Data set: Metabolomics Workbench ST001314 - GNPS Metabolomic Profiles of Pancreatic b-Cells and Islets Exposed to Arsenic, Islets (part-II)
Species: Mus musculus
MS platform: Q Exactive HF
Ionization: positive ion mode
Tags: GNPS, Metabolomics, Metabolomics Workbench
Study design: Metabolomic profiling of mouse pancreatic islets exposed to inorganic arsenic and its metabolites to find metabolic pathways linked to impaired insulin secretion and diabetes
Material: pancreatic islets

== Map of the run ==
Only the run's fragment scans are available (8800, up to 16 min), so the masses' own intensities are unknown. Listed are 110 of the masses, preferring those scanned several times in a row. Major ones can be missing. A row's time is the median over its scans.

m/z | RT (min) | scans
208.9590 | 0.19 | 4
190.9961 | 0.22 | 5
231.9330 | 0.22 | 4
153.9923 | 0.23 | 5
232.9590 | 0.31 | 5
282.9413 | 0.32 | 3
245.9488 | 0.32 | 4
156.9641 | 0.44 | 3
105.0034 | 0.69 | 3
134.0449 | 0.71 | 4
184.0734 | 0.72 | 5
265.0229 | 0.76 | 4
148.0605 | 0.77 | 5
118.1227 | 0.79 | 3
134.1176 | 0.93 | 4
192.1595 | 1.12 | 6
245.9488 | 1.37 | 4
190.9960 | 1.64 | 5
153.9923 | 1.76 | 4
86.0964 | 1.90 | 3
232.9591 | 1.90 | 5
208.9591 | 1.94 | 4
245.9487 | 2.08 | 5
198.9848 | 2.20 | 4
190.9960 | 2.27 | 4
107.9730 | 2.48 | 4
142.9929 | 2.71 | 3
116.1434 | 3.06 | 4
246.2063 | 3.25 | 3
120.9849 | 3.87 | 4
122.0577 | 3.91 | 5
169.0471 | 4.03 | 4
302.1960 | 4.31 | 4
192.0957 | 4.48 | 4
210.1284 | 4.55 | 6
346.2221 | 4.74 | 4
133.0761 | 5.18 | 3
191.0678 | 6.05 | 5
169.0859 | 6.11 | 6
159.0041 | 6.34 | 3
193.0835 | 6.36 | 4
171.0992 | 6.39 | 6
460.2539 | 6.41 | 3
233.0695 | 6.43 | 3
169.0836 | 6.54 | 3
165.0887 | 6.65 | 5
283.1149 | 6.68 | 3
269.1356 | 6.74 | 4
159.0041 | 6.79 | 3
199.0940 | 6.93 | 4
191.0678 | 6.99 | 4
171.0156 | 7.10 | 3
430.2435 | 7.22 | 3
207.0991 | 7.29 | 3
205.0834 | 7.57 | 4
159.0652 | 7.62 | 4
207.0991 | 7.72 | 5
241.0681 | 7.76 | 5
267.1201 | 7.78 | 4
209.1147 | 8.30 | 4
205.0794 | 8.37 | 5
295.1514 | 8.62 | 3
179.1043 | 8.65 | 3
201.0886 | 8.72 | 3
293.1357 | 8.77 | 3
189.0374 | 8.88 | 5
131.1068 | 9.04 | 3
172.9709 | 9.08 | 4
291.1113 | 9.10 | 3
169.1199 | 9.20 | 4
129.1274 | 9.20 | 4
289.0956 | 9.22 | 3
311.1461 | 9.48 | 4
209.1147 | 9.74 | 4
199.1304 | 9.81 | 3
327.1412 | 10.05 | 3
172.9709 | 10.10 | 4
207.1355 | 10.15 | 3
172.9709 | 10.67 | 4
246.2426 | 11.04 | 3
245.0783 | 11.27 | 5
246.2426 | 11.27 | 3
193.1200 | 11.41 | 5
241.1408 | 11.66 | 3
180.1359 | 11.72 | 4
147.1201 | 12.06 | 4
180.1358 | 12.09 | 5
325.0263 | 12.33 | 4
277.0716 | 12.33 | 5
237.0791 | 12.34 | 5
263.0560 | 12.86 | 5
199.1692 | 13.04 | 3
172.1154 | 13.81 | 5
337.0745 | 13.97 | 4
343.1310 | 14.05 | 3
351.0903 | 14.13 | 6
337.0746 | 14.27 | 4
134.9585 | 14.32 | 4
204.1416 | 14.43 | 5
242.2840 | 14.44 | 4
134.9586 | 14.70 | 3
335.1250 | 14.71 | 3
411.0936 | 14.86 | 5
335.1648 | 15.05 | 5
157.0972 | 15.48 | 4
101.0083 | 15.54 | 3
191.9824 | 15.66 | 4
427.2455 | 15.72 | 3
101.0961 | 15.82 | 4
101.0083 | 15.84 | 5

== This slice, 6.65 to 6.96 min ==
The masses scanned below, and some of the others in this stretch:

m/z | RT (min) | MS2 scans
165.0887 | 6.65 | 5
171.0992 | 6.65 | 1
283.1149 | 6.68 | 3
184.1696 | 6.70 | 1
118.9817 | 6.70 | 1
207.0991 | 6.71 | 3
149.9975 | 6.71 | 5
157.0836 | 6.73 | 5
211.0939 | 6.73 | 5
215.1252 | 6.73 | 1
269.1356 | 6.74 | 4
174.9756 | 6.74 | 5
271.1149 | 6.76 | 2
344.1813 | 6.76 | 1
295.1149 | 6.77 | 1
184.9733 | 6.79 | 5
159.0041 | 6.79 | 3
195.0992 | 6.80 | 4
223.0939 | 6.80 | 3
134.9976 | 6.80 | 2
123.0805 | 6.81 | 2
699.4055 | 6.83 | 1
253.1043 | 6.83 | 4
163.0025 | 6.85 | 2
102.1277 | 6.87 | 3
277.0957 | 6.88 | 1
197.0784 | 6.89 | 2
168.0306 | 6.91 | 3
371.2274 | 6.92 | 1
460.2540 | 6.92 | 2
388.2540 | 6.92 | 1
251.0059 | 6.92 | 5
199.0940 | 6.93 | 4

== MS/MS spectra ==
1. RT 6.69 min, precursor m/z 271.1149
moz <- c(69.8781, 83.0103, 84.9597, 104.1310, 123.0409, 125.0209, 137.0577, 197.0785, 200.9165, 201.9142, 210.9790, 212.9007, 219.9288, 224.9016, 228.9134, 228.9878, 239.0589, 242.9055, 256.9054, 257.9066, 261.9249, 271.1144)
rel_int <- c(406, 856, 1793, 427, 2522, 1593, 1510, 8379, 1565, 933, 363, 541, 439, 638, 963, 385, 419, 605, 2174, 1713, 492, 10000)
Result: Best ion formula, uncertain: C11H20NaO6+. The call may need more than this one scan. (p = 0.64).
Fragment ions:
m/z 271.1144 precursor
m/z 197.0785 C8H14NaO4+
m/z 137.0577 C6H10NaO2+
m/z 125.0209 C4H6NaO3+
m/z 123.0409 C5H8NaO2+
m/z 83.0103 C2H4NaO2+

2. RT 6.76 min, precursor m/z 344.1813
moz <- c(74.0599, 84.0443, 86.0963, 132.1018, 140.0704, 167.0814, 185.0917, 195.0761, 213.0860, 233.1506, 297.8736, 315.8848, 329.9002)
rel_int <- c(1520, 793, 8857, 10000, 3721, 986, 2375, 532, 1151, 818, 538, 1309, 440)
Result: Composition C15H26N3O6+; not identified further. (p = 1.00).
Fragment ions:
m/z 213.0860 C9H13N2O4+
m/z 195.0761 C9H11N2O3+
m/z 185.0917 C8H13N2O3+
m/z 167.0814 C8H11N2O2+
m/z 140.0704 C7H10NO2+
m/z 132.1018 C6H14NO2+
m/z 86.0963 C5H12N+
m/z 84.0443 C4H6NO+
m/z 74.0599 C3H8NO+

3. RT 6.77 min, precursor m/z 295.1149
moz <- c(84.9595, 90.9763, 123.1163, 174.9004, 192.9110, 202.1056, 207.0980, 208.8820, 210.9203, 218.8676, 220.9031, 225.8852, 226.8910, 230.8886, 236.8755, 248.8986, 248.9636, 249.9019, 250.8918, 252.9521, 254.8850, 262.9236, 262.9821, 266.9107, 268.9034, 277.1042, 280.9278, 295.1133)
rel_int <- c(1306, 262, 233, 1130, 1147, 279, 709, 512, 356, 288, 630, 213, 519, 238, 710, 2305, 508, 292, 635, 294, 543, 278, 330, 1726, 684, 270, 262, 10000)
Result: Losses from the precursor: H2O to 277.1042.

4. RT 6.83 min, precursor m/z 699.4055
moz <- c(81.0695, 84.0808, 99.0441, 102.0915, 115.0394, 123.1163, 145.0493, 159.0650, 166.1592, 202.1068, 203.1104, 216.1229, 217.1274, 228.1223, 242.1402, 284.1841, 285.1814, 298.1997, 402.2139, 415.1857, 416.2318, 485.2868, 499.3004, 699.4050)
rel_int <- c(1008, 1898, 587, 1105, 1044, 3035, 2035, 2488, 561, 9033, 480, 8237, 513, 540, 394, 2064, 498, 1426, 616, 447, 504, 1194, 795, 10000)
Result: No confident match or formula.

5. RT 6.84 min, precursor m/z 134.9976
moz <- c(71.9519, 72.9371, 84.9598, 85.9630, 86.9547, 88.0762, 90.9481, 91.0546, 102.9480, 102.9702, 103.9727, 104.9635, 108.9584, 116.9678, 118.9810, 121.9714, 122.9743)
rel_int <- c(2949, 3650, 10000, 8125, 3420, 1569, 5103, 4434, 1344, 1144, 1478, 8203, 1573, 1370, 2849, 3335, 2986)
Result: Likely inorganic or metal-containing ion. (p = 0.80)

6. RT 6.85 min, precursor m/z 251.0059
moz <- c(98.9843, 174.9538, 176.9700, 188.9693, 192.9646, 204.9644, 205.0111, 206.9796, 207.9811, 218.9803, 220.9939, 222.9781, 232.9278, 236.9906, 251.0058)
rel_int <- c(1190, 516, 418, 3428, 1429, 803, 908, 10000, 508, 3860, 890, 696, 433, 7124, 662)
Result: Likely inorganic or metal-containing ion. (p = 0.80)

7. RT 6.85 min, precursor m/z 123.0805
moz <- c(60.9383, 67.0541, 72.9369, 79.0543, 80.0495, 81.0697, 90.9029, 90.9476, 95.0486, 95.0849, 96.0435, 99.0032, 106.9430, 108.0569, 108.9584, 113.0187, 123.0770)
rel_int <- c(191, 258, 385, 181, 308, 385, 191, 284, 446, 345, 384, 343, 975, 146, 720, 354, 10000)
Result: Losses from the precursor: CO to 95.0849, C2H4 to 95.0486, C2H2O to 81.0697.

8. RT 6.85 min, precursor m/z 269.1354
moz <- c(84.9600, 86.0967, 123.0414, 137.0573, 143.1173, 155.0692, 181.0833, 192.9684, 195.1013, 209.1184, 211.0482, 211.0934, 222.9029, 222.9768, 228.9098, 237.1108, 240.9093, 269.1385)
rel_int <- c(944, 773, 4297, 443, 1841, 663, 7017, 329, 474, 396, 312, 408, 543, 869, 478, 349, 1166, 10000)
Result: No annotation.

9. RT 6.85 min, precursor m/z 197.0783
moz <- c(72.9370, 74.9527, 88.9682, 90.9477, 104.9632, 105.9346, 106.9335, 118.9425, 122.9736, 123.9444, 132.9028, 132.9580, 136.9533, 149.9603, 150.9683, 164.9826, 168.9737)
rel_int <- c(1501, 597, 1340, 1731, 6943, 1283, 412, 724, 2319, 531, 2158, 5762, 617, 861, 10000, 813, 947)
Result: Likely inorganic or metal-containing ion. (p = 0.80)

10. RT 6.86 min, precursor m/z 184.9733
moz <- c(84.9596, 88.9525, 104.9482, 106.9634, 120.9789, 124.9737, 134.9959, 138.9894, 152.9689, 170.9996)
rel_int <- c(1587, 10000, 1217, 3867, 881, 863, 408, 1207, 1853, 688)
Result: Likely inorganic or metal-containing ion. (p = 0.80)

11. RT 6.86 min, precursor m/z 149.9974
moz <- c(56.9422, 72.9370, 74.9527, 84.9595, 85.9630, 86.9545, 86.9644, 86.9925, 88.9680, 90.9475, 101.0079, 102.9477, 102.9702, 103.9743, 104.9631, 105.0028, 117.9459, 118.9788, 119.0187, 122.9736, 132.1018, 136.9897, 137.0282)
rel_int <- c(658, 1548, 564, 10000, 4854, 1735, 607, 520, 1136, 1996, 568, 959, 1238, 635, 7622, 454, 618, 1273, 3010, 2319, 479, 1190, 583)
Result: Likely inorganic or metal-containing ion. (p = 0.80)

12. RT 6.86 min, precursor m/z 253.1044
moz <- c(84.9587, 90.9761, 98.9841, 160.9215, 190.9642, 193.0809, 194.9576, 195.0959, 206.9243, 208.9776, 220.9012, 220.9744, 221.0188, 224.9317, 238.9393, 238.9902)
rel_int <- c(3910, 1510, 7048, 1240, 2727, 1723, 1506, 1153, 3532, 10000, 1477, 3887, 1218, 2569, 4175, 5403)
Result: Likely inorganic or metal-containing ion. (p = 0.80)

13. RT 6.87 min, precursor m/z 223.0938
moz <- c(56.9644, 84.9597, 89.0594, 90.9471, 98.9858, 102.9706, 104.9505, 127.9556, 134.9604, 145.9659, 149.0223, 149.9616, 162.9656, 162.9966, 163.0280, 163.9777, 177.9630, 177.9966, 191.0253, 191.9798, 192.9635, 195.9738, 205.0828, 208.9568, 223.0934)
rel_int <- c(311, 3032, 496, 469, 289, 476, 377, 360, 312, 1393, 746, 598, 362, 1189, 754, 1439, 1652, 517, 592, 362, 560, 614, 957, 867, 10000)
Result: Losses from the precursor: H2O to 205.0828.

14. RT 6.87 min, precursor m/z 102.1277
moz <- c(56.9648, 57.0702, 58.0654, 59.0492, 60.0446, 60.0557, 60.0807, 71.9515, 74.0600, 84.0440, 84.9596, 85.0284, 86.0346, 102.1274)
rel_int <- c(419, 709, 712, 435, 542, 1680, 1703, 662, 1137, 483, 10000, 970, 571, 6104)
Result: Ion C6H16N+, likely [M+H]+ of C6H15N; structure open.

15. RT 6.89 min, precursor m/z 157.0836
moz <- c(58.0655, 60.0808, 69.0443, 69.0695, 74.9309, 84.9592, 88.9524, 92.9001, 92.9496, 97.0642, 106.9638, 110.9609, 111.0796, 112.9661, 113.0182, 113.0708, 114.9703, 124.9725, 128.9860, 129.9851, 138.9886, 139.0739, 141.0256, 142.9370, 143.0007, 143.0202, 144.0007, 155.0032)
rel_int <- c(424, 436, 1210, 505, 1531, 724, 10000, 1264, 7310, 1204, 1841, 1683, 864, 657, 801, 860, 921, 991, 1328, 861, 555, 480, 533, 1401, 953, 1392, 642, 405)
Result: Best ion formula, uncertain: C6H14NaO3+. The call may need more than this one scan. Much of the strong signal is not assigned to this ion.

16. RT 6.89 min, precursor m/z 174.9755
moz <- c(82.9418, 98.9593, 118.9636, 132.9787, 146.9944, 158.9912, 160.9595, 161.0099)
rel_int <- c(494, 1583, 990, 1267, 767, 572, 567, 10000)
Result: Likely inorganic or metal-containing ion. (p = 0.80)

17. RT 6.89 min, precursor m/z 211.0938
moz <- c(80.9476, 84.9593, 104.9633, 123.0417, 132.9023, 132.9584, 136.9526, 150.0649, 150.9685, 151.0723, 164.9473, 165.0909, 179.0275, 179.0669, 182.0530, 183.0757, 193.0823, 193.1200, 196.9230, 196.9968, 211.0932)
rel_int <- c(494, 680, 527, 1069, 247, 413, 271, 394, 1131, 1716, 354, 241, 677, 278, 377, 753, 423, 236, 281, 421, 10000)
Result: Losses from the precursor: H2O to 193.0823, CH4O to 179.0669, C2H4O2 to 151.0723.

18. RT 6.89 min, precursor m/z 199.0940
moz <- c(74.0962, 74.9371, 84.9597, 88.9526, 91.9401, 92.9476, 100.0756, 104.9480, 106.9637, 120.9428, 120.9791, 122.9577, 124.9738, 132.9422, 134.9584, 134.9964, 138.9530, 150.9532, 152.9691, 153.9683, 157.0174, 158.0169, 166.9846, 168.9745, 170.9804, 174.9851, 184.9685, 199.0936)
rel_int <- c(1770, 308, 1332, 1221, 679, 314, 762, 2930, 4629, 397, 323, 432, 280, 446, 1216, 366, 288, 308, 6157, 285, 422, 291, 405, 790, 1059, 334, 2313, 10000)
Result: Unknown.

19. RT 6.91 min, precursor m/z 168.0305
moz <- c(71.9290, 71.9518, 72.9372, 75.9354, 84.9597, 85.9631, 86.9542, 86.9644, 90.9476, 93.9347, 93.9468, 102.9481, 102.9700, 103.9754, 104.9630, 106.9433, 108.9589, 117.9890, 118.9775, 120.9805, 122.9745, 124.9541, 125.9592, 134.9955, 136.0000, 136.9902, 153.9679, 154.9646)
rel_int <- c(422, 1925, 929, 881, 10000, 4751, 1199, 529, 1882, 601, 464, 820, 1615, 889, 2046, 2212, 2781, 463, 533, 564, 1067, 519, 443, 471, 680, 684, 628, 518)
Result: Likely inorganic or metal-containing ion. (p = 0.80)

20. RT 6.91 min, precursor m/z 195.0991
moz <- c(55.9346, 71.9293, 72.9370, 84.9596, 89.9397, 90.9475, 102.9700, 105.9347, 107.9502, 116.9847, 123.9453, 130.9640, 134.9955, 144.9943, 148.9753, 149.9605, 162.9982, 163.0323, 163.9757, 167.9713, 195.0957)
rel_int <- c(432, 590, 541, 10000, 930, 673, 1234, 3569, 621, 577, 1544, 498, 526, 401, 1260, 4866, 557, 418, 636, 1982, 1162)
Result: Likely inorganic or metal-containing ion. (p = 0.80)

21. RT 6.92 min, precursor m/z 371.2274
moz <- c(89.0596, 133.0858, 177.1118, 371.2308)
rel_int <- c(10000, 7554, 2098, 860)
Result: Composition C16H35O9+; not identified further. (p = 0.99). Class: Organooxygen compounds.
Fragment ions:
m/z 371.2308 precursor
m/z 177.1118 C8H17O4+
m/z 133.0858 C6H13O3+
m/z 89.0596 C4H9O2+

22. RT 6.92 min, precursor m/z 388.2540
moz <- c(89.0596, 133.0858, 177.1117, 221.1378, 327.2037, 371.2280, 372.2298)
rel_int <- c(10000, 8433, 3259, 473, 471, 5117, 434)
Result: Best structure, with high confidence: Octaethylene glycol, OCCOCCOCCOCCOCCOCCOCCOCCO (C16H34O9, [M+NH4]+). (p = 0.92).
Fragment ions:
m/z 371.2280 C16H35O9+
m/z 177.1117 C8H17O4+ (piece *CCOCCOCCOCCO)
m/z 133.0858 C6H13O3+ (piece *CCOCCOCCO)
m/z 89.0596 C4H9O2+ (piece *CCOCCO)
Chance of each structure for C16H34O9 [M+NH4]+:
Octaethylene glycol, OCCOCCOCCOCCOCCOCCOCCOCCO, p=92%
not listed, p=8%

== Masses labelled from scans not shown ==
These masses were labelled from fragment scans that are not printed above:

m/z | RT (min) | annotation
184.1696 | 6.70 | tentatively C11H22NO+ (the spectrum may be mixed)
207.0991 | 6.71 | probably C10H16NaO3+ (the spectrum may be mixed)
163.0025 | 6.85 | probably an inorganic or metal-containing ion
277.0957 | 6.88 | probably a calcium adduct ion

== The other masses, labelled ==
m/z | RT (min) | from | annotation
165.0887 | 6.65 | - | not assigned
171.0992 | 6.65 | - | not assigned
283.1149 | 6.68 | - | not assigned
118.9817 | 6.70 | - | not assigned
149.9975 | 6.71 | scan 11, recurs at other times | probably an inorganic or metal-containing ion (perhaps background, or a peak's tail)
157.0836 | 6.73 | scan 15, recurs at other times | tentatively C6H14NaO3+ (the spectrum may be mixed) (perhaps background, or a peak's tail)
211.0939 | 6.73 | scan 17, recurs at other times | not assigned (perhaps background, or a peak's tail)
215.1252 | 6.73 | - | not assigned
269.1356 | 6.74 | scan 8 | not assigned
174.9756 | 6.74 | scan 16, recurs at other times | probably an inorganic or metal-containing ion (perhaps background, or a peak's tail)
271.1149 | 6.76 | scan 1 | tentatively C11H20NaO6+
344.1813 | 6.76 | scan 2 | C15H26N3O6+
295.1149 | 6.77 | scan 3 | not assigned
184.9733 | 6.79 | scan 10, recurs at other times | probably an inorganic or metal-containing ion (perhaps background, or a peak's tail)
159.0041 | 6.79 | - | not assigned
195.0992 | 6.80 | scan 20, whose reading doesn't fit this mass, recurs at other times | not assigned (perhaps background, or a peak's tail)
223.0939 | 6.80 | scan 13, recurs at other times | not assigned (perhaps background, or a peak's tail)
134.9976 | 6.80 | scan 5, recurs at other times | probably an inorganic or metal-containing ion (perhaps background, or a peak's tail)
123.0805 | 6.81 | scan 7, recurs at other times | not assigned (perhaps background, or a peak's tail)
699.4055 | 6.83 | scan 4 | not assigned
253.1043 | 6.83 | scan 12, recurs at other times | probably an inorganic or metal-containing ion (perhaps background, or a peak's tail)
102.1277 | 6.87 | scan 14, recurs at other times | probably C6H15N [M+H]+ (perhaps background, or a peak's tail)
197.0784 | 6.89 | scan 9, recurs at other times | probably an inorganic or metal-containing ion (perhaps background, or a peak's tail)
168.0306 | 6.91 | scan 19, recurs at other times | probably an inorganic or metal-containing ion (perhaps background, or a peak's tail)
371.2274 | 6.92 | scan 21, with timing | probably [M+H]+ of the molecule that gives 388.2540 (Octaethylene glycol), usually a lab contaminant
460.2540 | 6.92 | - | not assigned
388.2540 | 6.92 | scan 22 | Octaethylene glycol, C16H34O9 [M+NH4]+, usually a lab contaminant
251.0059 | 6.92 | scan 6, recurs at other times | probably an inorganic or metal-containing ion (perhaps background, or a peak's tail)
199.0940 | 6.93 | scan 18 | not assigned

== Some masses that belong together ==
- At 6.92 min, 2 masses probably come from one molecule, Octaethylene glycol (C16H34O9), usually a lab contaminant: 388.2540 [M+NH4]+ and 371.2274 [M+H]+.